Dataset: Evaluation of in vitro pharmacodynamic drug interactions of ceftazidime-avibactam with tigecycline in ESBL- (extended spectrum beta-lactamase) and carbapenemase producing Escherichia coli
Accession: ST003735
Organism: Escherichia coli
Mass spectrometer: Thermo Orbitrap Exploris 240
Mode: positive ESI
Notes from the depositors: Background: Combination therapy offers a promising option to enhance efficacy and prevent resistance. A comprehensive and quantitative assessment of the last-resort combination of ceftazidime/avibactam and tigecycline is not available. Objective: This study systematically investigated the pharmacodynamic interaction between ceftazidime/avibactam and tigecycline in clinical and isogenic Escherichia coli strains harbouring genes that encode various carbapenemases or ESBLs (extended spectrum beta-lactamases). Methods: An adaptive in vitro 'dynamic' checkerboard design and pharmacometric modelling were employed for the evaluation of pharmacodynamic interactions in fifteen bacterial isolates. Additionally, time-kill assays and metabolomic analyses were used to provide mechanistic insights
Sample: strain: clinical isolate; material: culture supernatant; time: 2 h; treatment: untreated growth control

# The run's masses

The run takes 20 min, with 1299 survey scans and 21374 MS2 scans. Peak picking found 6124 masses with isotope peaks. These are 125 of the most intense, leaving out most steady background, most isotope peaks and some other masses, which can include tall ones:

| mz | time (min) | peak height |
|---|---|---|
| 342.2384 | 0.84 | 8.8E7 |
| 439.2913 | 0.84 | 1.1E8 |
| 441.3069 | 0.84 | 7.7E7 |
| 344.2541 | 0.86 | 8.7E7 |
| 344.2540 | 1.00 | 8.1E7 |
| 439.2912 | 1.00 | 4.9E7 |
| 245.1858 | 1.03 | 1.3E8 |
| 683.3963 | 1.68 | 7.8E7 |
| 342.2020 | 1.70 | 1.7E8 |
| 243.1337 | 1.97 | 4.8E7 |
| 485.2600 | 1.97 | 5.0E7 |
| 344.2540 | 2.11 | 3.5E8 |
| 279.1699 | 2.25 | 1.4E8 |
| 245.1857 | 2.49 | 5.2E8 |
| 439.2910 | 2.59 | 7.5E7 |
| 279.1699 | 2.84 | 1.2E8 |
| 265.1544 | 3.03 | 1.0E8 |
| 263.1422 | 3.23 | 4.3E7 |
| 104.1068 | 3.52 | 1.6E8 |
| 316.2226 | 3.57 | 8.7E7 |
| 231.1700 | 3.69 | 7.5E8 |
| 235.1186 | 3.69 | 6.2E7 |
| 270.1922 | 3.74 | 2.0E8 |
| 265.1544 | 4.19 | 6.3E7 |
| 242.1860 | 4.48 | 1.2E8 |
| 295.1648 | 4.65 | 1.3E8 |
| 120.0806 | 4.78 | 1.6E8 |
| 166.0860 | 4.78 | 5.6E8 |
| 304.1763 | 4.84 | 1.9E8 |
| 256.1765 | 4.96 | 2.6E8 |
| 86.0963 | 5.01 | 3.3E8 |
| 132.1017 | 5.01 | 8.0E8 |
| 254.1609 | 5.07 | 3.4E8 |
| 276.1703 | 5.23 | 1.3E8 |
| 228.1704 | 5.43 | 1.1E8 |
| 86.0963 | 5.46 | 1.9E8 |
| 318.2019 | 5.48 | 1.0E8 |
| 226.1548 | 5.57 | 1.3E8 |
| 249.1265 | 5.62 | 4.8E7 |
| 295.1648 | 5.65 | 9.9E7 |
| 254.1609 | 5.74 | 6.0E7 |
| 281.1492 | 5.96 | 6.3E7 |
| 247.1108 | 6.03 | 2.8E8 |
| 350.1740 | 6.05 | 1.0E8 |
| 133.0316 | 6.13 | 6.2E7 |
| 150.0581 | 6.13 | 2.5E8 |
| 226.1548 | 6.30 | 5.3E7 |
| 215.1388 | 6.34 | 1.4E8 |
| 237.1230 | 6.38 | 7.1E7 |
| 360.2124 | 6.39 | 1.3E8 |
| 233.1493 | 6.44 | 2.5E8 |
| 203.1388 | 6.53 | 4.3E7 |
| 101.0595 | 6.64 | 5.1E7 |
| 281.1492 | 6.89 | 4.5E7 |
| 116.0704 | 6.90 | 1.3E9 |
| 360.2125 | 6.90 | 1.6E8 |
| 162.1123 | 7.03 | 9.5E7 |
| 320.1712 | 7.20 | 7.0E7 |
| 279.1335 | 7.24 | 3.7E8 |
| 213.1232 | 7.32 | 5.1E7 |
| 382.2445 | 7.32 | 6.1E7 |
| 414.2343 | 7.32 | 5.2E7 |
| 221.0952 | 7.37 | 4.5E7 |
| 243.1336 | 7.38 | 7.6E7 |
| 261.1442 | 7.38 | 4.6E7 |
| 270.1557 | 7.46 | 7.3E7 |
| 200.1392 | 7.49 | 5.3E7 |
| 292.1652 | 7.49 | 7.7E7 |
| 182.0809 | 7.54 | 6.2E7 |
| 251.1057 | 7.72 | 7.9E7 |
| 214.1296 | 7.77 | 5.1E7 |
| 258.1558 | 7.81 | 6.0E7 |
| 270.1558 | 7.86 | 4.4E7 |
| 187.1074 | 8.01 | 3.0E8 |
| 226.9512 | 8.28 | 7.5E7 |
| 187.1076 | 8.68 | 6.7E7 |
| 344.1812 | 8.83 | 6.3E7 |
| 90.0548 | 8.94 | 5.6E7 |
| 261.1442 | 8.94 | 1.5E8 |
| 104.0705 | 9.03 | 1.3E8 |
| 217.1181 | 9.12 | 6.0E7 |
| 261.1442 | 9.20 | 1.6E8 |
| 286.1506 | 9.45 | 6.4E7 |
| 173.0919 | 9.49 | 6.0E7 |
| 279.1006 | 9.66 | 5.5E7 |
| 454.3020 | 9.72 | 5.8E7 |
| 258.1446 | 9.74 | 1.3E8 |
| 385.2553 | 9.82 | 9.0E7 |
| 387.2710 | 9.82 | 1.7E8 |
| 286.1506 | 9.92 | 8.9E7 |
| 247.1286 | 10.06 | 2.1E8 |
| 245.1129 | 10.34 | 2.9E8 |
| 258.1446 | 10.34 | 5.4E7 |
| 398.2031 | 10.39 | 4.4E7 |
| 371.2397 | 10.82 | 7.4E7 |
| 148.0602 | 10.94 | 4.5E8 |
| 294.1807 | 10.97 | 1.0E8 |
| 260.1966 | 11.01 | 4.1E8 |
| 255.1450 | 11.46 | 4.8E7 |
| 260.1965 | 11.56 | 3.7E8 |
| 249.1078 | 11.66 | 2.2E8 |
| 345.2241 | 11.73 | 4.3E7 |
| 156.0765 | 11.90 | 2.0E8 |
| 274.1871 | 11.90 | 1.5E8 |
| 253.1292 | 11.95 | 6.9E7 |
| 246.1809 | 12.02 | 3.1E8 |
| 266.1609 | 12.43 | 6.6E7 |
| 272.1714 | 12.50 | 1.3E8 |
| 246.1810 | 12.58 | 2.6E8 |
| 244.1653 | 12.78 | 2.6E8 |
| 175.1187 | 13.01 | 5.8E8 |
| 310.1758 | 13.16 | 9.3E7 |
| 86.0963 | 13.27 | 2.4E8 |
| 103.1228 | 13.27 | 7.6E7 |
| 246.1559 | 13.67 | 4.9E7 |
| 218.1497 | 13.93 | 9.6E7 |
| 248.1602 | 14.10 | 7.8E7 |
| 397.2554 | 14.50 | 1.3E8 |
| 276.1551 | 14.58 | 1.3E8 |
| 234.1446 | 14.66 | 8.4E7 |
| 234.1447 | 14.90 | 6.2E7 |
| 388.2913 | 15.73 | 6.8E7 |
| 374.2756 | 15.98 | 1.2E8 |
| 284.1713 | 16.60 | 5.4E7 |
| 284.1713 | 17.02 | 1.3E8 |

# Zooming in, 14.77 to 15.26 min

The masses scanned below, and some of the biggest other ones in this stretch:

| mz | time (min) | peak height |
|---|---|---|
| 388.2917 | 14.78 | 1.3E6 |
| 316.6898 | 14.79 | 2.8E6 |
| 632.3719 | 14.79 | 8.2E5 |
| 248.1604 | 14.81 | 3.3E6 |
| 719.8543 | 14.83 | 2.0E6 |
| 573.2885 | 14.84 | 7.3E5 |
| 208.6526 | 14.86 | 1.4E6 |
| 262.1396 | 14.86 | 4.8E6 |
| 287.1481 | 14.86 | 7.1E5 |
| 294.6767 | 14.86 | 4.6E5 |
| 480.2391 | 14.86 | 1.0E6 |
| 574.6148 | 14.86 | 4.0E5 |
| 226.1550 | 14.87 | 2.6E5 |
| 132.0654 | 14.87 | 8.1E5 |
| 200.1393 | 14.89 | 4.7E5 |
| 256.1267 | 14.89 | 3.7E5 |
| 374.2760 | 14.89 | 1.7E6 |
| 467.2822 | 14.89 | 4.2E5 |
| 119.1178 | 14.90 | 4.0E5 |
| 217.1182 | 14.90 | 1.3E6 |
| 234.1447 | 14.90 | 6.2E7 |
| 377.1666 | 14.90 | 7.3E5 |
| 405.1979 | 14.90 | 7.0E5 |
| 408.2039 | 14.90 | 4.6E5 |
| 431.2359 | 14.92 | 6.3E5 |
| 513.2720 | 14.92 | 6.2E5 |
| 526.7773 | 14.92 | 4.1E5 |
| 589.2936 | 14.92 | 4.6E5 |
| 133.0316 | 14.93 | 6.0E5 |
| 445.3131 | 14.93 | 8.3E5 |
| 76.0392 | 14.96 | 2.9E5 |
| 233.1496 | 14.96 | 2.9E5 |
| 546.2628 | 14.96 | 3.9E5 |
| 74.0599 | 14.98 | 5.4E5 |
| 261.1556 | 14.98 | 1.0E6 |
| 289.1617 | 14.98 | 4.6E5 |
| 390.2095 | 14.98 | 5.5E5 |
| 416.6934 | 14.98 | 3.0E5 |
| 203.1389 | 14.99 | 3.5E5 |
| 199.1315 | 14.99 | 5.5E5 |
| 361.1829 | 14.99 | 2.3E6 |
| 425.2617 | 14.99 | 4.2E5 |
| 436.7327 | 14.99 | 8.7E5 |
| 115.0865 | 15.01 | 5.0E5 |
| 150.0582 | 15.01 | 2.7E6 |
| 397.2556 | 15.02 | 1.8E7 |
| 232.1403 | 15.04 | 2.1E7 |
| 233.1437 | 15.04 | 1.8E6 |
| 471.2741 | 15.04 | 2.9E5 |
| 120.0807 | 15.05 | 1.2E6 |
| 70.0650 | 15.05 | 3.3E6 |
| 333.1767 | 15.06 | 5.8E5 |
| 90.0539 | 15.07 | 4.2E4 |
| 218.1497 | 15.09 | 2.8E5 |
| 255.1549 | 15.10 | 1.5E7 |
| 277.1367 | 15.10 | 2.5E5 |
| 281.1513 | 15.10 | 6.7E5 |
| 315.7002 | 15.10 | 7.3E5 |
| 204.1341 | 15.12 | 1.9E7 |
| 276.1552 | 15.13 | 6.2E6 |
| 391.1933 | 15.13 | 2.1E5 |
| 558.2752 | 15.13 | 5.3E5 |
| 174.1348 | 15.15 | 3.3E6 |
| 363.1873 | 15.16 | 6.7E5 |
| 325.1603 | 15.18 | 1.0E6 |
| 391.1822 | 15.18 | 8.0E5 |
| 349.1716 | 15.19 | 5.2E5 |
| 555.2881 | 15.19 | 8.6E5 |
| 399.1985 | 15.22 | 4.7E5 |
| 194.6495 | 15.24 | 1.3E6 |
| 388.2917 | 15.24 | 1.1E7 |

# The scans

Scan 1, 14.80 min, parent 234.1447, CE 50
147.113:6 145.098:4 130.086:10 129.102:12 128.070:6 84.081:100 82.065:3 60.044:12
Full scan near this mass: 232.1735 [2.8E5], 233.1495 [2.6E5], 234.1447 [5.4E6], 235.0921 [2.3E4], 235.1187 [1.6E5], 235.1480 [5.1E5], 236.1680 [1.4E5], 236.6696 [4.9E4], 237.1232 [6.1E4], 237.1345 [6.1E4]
Likely Seryl-lysine, NCCCCC(NC(=O)C(N)CO)C(=O)O or a close isomer (C9H19N3O4, [M+H]+). Class: Carboxylic acids and derivatives.
Fragment ions: 147.113: C6H15N2O2+; 130.086: C6H12NO2+; 129.102: C6H13N2O+; 128.070: C6H10NO2+; 84.081: C5H10N+; 60.044: C2H6NO+

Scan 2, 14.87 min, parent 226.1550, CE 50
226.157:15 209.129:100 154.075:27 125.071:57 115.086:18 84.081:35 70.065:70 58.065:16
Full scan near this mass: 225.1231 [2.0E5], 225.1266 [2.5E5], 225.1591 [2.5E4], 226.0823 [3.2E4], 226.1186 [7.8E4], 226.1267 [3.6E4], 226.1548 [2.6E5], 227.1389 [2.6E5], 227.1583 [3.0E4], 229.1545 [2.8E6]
Likely formula C11H19N3O2 ([M+H]+, ion C11H20N3O2+). Class: Carboxylic acids and derivatives.
Fragment ions: 226.157: precursor; 209.129: C11H17N2O2+; 154.075: C7H10N2O2+•; 125.071: C6H9N2O+; 115.086: C5H11N2O+; 84.081: C5H10N+; 70.065: C4H8N+; 58.065: C3H8N+

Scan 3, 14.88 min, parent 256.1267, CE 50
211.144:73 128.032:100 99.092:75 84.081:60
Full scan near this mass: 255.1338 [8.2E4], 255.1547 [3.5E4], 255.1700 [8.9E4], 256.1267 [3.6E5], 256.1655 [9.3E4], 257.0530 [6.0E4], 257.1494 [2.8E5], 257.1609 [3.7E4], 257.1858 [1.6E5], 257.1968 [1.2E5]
Comes out with scan 1, and together they fit one molecule, C9H19N3O4, as [M+H]+ there and [M+Na]+ here. So this ion is probably C9H19N3NaO4+.
Fragment ions: 128.032: C3H7NNaO3+; 99.092: C5H11N2+; 84.081: C5H10N+

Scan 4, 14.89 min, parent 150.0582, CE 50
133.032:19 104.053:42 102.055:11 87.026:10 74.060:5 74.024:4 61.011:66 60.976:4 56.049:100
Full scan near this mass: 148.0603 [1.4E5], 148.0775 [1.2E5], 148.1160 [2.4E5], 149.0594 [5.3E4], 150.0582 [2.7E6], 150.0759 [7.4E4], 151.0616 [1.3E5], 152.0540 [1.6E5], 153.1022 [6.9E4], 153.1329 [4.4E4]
Level 2: Methionine | C5H11NO2S | [M+H]+ | CSCCC(N)C(=O)O. Belongs to Organic acids and derivatives / Carboxylic acids and derivatives.
Fragment ions: 133.032: C5H9O2S+; 104.053: C4H10NS+; 102.055: C4H8NO2+; 87.026: C4H7S+; 74.060: C3H8NO+; 74.024: C2H4NO2+; 61.011: C2H5S+; 56.049: C3H6N+

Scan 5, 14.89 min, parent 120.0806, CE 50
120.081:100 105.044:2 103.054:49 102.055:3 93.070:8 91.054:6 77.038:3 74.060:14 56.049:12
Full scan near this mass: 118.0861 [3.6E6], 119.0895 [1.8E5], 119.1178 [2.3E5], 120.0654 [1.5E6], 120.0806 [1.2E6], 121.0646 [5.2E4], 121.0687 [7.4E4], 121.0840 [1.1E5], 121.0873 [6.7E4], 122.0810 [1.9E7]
Ion formula C8H10N+; adduct and structure open. May be an in-source fragment.
Fragment ions: 120.081: precursor; 103.054: C8H7+; 93.070: C7H9+; 91.054: C7H7+; 77.038: C6H5+; 56.049: C3H6N+

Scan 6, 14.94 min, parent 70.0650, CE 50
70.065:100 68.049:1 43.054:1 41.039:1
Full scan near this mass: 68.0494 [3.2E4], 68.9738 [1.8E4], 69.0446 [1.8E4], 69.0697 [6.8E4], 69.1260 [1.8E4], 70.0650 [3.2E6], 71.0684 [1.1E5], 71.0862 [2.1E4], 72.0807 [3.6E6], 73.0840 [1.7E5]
Ion formula C4H8N+; adduct and structure open.
Fragment ions: 70.065: precursor; 43.054: C3H7+; 41.039: C3H5+

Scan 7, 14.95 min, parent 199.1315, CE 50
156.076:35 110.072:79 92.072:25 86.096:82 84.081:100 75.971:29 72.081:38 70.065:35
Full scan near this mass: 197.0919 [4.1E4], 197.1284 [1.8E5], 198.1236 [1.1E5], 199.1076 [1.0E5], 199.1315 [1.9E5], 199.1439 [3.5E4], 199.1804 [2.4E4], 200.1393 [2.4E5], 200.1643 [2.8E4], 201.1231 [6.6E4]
Fragments with one fitting formula: 156.076 C6H10N3O2+, 110.072 C5H8N3+. Possible markers: 110.072 (histidine immonium). Formula: undetermined. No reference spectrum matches.

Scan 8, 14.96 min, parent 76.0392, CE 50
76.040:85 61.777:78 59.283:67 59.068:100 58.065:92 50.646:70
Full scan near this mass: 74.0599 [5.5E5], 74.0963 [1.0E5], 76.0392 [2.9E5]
Ion formula probably C2H6NO2+. Much of the strong signal is not assigned to this ion.

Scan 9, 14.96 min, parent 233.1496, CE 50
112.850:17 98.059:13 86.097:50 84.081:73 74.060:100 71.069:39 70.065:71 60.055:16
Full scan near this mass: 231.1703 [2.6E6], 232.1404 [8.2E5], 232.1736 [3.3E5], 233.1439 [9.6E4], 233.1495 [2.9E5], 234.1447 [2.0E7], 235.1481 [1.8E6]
Fragments with one fitting formula: 86.097 C5H12N+, 84.081 C5H10N+, 74.060 C3H8NO+, 70.065 C4H8N+. Possible markers: 86.097 (leucine or isoleucine immonium), 84.081 (lysine or pipecolate immonium), 70.065 (proline immonium). Formula: undetermined. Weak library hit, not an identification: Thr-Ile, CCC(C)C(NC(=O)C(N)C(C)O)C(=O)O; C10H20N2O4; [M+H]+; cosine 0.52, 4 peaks.

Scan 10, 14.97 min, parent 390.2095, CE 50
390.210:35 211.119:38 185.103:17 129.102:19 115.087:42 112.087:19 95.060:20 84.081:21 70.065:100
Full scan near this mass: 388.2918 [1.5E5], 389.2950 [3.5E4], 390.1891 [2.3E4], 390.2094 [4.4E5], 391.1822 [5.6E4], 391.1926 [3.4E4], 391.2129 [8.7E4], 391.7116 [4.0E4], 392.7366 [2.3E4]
Likely formula C14H27N7O6 ([M+H]+, ion C14H28N7O6+).
Fragment ions: 390.210: precursor; 211.119: C9H15N4O2+; 185.103: C7H13N4O2+; 129.102: C6H13N2O+; 115.087: C5H11N2O+; 112.087: C5H10N3+; 95.060: C5H7N2+; 84.081: C5H10N+; 70.065: C4H8N+

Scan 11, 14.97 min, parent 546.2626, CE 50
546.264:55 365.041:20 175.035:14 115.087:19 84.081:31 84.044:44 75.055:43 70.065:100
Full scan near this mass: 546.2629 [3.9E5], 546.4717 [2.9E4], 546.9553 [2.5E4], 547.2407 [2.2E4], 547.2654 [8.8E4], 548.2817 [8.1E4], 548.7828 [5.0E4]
Likely formula C20H35N9O9 ([M+H]+, ion C20H36N9O9+).
Fragment ions: 546.264: precursor; 175.035: C5H7N2O5+; 115.087: C5H11N2O+; 84.081: C5H10N+; 84.044: C4H6NO+; 75.055: C2H7N2O+; 70.065: C4H8N+

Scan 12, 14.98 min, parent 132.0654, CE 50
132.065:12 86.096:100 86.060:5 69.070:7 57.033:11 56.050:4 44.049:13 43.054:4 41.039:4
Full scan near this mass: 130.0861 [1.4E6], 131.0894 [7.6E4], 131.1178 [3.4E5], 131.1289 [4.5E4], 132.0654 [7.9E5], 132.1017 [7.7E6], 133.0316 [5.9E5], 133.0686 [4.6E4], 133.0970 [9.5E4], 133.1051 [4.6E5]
Ion formula C5H10NO3+; adduct and structure open. Much of the strong signal is not assigned to this ion. The spectrum may be mixed.

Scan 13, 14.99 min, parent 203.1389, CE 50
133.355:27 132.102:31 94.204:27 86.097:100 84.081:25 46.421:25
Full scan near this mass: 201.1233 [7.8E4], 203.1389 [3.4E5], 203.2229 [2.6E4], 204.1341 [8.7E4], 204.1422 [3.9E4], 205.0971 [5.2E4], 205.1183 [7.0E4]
Likely formula C9H18N2O3 ([M+H]+, ion C9H19N2O3+).
Fragment ions: 132.102: C6H14NO2+; 86.097: C5H12N+; 84.081: C5H10N+
Structure candidates for C9H18N2O3 [M+H]+, most likely first: Ala-Leu, CC(C)CC(NC(=O)C(C)N)C(=O)O 39%; Ala-Ile, CCC(C)C(NC(=O)C(C)N)C(=O)O 10%; none of these 51%

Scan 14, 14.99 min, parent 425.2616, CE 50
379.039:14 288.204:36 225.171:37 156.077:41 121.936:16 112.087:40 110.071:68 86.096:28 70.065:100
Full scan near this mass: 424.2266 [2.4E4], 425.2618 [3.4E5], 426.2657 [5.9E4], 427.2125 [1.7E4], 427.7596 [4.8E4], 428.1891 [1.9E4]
[M+H]+ of C18H32N8O4; a weak lead is CCC(C)C(NC(=O)C(N)CCCN=C(N)N)C(=O)NC(Cc1cnc[nH]1)C(=O)O or something close to it. Class: Polypeptides.
Fragment ions: 225.171: C11H21N4O+; 156.077: C6H10N3O2+; 112.087: C5H10N3+; 110.071: C5H8N3+; 86.096: C5H12N+; 70.065: C4H8N+

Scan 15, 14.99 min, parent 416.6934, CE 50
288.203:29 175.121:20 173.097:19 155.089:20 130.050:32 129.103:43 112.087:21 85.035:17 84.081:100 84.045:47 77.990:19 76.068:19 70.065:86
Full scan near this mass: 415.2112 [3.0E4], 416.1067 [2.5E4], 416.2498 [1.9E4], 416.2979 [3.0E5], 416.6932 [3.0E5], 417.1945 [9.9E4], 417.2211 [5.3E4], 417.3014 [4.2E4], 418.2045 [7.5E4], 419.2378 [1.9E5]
Fragments with one fitting formula: 130.050 C5H8NO3+, 112.087 C5H10N3+, 84.081 C5H10N+, 84.045 C4H6NO+, 70.065 C4H8N+. Possible markers: 84.081 (lysine or pipecolate immonium), 84.045 (glutamate or glutamine fragment), 70.065 (proline immonium). Formula: undetermined. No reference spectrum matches. The spectrum may be mixed.

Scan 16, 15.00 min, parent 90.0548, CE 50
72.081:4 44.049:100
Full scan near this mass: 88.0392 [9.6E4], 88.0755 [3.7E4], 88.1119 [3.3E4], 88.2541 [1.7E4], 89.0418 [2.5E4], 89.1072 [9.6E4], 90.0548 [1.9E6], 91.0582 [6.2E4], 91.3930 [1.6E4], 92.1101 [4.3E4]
Tentatively Alanine, CC(N)C(=O)O (C3H7NO2, [M+H]+).
Fragment ions: 44.049: C2H6N+
Structure candidates for C3H7NO2 [M+H]+, most likely first: Alanine, CC(N)C(=O)O 51%; Sarcosine, CNCC(=O)O 13%; none of these 36%

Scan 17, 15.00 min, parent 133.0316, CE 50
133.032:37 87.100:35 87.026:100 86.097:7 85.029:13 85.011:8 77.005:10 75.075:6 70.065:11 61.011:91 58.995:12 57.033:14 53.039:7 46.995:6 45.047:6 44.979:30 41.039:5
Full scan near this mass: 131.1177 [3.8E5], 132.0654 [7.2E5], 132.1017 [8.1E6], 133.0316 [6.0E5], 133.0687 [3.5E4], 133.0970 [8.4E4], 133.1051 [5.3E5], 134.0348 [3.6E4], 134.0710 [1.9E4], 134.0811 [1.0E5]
Mass differences fit CH2O2 to 87.026. Fragments with one fitting formula: 85.029 C4H5O2+, 57.033 C3H5O+, 53.039 C4H5+, 41.039 C3H5+. Formula: undetermined. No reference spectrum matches. The spectrum may be mixed.

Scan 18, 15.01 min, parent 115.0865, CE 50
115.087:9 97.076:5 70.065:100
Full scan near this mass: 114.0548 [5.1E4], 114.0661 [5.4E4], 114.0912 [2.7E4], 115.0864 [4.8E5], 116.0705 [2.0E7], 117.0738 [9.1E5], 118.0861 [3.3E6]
Ion formula C5H11N2O+; adduct and structure open. Class: Carboxylic acids and derivatives.
Fragment ions: 115.087: precursor; 97.076: C5H9N2+; 70.065: C4H8N+
Structure candidates, most likely first: 3-aminopiperidin-2-one, NC1CCCNC1=O as [M+H]+ 14%; Ornithine, NCCCC(N)C(=O)O as [M+H-H2O]+ 14%; prolinamide, NC(=O)C1CCCN1 as [M+H]+ 7%; none of these 65%

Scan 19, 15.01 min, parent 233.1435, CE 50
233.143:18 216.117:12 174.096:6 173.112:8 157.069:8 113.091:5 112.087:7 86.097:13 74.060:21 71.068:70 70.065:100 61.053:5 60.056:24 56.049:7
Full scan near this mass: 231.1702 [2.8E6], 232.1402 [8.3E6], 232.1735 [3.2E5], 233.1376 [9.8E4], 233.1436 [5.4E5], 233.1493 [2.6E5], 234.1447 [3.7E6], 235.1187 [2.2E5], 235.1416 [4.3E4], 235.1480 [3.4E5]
[M+H]+ of C8H17N5O3; a weak lead is Arginylglycine, N=C(N)NCCCC(N)C(=O)NCC(=O)O or something close to it. Class: Carboxylic acids and derivatives. What was isolated is the M+1 isotope of that ion.

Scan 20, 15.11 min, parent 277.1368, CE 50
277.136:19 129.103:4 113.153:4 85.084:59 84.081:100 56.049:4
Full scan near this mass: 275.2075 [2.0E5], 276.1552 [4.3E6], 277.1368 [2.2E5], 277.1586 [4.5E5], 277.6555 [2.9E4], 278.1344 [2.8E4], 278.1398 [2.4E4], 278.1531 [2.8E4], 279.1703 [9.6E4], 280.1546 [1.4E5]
Likely formula C9H22N2O6 ([M+Na]+, ion C9H22N2NaO6+). Another ion of the same compound would help confirm this.
Fragment ions: 277.136: precursor; 129.103: C6H13N2O+; 84.081: C5H10N+

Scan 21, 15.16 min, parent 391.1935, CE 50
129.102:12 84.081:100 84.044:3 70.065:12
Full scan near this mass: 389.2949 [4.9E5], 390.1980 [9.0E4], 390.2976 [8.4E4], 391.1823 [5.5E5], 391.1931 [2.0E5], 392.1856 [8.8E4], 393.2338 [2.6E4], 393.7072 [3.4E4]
Ion formula probably C14H27N6O7+. The spectrum may be mixed.
Fragment ions: 129.102: C6H13N2O+; 84.081: C5H10N+; 70.065: C4H8N+

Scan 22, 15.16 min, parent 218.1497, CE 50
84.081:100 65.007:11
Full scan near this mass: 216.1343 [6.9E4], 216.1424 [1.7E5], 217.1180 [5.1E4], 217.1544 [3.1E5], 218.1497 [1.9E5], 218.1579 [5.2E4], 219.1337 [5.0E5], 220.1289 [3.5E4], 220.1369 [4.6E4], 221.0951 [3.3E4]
Ion formula C9H20N3O3+; adduct and structure open. This scan alone may not settle the call.
Fragment ions: 84.081: C5H10N+

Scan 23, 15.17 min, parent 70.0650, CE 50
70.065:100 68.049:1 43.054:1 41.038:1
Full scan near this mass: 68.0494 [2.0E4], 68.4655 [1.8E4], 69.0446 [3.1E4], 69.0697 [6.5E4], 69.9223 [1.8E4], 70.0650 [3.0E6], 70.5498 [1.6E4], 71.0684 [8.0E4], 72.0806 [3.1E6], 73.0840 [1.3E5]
Ion formula C4H8N+; adduct and structure open.
Fragment ions: 70.065: precursor; 43.054: C3H7+; 41.038: C3H5+

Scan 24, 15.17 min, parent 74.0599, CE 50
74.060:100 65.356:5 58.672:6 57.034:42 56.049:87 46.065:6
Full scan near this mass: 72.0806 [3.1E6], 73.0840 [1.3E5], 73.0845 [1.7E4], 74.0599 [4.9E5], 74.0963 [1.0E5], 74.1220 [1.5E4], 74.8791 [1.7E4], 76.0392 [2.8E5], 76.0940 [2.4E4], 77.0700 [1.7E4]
Likely formula C3H7NO ([M+H]+, ion C3H8NO+).
Fragment ions: 74.060: precursor; 57.034: C3H5O+; 56.049: C3H6N+; 46.065: C2H8N+
Structure candidates for C3H7NO [M+H]+, most likely first: Aminoacetone, CC(=O)CN 39%; Propanamide, CCC(N)=O 9%; 2-aminoprop-2-en-1-ol, C=C(N)CO 3%; none of these 49%

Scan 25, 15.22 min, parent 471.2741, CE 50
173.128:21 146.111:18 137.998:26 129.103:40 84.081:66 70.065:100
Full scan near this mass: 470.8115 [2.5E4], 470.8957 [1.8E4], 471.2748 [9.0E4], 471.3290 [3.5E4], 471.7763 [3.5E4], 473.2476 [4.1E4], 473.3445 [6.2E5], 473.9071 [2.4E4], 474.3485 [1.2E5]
Fragments with one fitting formula: 173.128 C8H17N2O2+, 84.081 C5H10N+, 70.065 C4H8N+. Possible markers: 84.081 (lysine or pipecolate immonium), 70.065 (proline immonium). Formula: undetermined. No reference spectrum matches.

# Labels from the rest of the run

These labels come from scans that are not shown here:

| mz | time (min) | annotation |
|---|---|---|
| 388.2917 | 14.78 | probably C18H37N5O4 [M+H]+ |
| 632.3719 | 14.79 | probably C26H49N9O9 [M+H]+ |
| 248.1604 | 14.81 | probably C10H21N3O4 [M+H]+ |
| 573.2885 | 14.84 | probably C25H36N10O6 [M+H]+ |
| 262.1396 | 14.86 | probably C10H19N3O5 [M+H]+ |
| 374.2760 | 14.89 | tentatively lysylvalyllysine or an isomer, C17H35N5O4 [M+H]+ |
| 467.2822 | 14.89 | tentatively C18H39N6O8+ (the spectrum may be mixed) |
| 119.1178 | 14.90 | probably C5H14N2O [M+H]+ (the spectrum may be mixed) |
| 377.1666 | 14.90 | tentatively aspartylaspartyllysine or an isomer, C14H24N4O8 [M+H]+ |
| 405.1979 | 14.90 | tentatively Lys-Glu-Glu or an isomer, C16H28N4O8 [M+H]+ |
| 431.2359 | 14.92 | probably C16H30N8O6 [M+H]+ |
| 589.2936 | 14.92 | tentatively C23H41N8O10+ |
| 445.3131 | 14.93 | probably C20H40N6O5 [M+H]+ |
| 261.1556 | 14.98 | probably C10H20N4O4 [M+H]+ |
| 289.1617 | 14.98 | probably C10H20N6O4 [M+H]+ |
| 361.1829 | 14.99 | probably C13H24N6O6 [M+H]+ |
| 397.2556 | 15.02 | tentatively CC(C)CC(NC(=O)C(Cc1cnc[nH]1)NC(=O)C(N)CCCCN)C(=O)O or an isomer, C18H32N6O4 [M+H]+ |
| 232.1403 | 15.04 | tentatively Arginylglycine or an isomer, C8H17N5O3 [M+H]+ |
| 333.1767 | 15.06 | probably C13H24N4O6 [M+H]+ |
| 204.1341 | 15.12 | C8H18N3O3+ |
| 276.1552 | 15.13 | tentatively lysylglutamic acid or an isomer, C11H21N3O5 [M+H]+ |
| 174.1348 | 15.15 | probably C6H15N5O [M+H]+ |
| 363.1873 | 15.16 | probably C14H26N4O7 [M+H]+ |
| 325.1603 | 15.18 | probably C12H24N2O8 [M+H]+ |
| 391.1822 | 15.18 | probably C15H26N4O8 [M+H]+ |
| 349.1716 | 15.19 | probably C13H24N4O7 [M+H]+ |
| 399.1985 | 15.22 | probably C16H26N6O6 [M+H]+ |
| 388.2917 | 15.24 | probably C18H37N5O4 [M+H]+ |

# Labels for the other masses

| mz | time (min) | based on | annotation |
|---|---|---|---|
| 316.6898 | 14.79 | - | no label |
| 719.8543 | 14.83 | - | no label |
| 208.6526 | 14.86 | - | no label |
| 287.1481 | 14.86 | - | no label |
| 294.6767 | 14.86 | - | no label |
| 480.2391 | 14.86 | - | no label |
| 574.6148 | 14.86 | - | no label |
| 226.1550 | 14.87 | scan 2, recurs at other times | probably C11H19N3O2 [M+H]+ (perhaps background, or a peak's tail) |
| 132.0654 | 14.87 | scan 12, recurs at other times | probably C5H10NO3+ (the spectrum may be mixed) (perhaps background, or a peak's tail) |
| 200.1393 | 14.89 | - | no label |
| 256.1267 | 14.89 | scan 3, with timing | probably [M+Na]+ of the molecule that gives 234.1447 (likely Seryl-lysine or an isomer) |
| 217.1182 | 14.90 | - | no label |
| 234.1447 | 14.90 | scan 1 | likely Seryl-lysine or an isomer, C9H19N3O4 [M+H]+ |
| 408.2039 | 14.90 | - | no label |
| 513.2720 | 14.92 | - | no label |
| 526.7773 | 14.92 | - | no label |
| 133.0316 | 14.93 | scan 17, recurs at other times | no label (perhaps background, or a peak's tail) |
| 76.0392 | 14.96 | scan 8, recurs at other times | tentatively C2H6NO2+ (the spectrum may be mixed) (perhaps background, or a peak's tail) |
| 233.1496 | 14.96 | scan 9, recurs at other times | no label (perhaps background, or a peak's tail) |
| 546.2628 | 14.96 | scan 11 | probably C20H35N9O9 [M+H]+ |
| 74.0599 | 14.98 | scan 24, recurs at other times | probably C3H7NO [M+H]+ (perhaps background, or a peak's tail) |
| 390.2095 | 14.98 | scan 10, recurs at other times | probably C14H27N7O6 [M+H]+ (perhaps background, or a peak's tail) |
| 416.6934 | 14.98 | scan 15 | no label |
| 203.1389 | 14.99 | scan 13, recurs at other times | probably C9H18N2O3 [M+H]+ (perhaps background, or a peak's tail) |
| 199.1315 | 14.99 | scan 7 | no label |
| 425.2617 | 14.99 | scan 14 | tentatively CCC(C)C(NC(=O)C(N)CCCN=C(N)N)C(=O)NC(Cc1cnc[nH]1)C(=O)O or an isomer, C18H32N8O4 [M+H]+ |
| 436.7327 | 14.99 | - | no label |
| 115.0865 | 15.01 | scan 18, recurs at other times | C5H11N2O+ (perhaps background, or a peak's tail) |
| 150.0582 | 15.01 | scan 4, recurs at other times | putatively Methionine, C5H11NO2S [M+H]+ (perhaps background, or a peak's tail) |
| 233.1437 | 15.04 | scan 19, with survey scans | probably an isotope peak of 232.1403 |
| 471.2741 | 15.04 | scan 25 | no label |
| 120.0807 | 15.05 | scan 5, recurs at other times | C8H10N+ (perhaps background, or a peak's tail) |
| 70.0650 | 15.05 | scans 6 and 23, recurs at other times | C4H8N+ (perhaps background, or a peak's tail) |
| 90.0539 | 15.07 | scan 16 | tentatively Alanine, C3H7NO2 [M+H]+ |
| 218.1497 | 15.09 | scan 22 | probably C9H20N3O3+ |
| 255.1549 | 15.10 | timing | probably [M+H]+ of the molecule that gives 277.1367 (C9H22N2O6) |
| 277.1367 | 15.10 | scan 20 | probably C9H22N2O6 [M+Na]+ |
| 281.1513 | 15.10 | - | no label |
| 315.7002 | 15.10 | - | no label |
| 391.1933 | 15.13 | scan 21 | tentatively C14H27N6O7+ (the spectrum may be mixed) |
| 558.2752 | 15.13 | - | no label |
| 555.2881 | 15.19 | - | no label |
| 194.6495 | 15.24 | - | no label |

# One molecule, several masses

- At 14.90 min, 2 masses probably come from one molecule, likely Seryl-lysine or an isomer (C9H19N3O4): 234.1447 [M+H]+ and 256.1267 [M+Na]+.
- At 15.10 min, 2 masses probably come from one molecule, C9H22N2O6: 277.1367 [M+Na]+ and 255.1549 [M+H]+.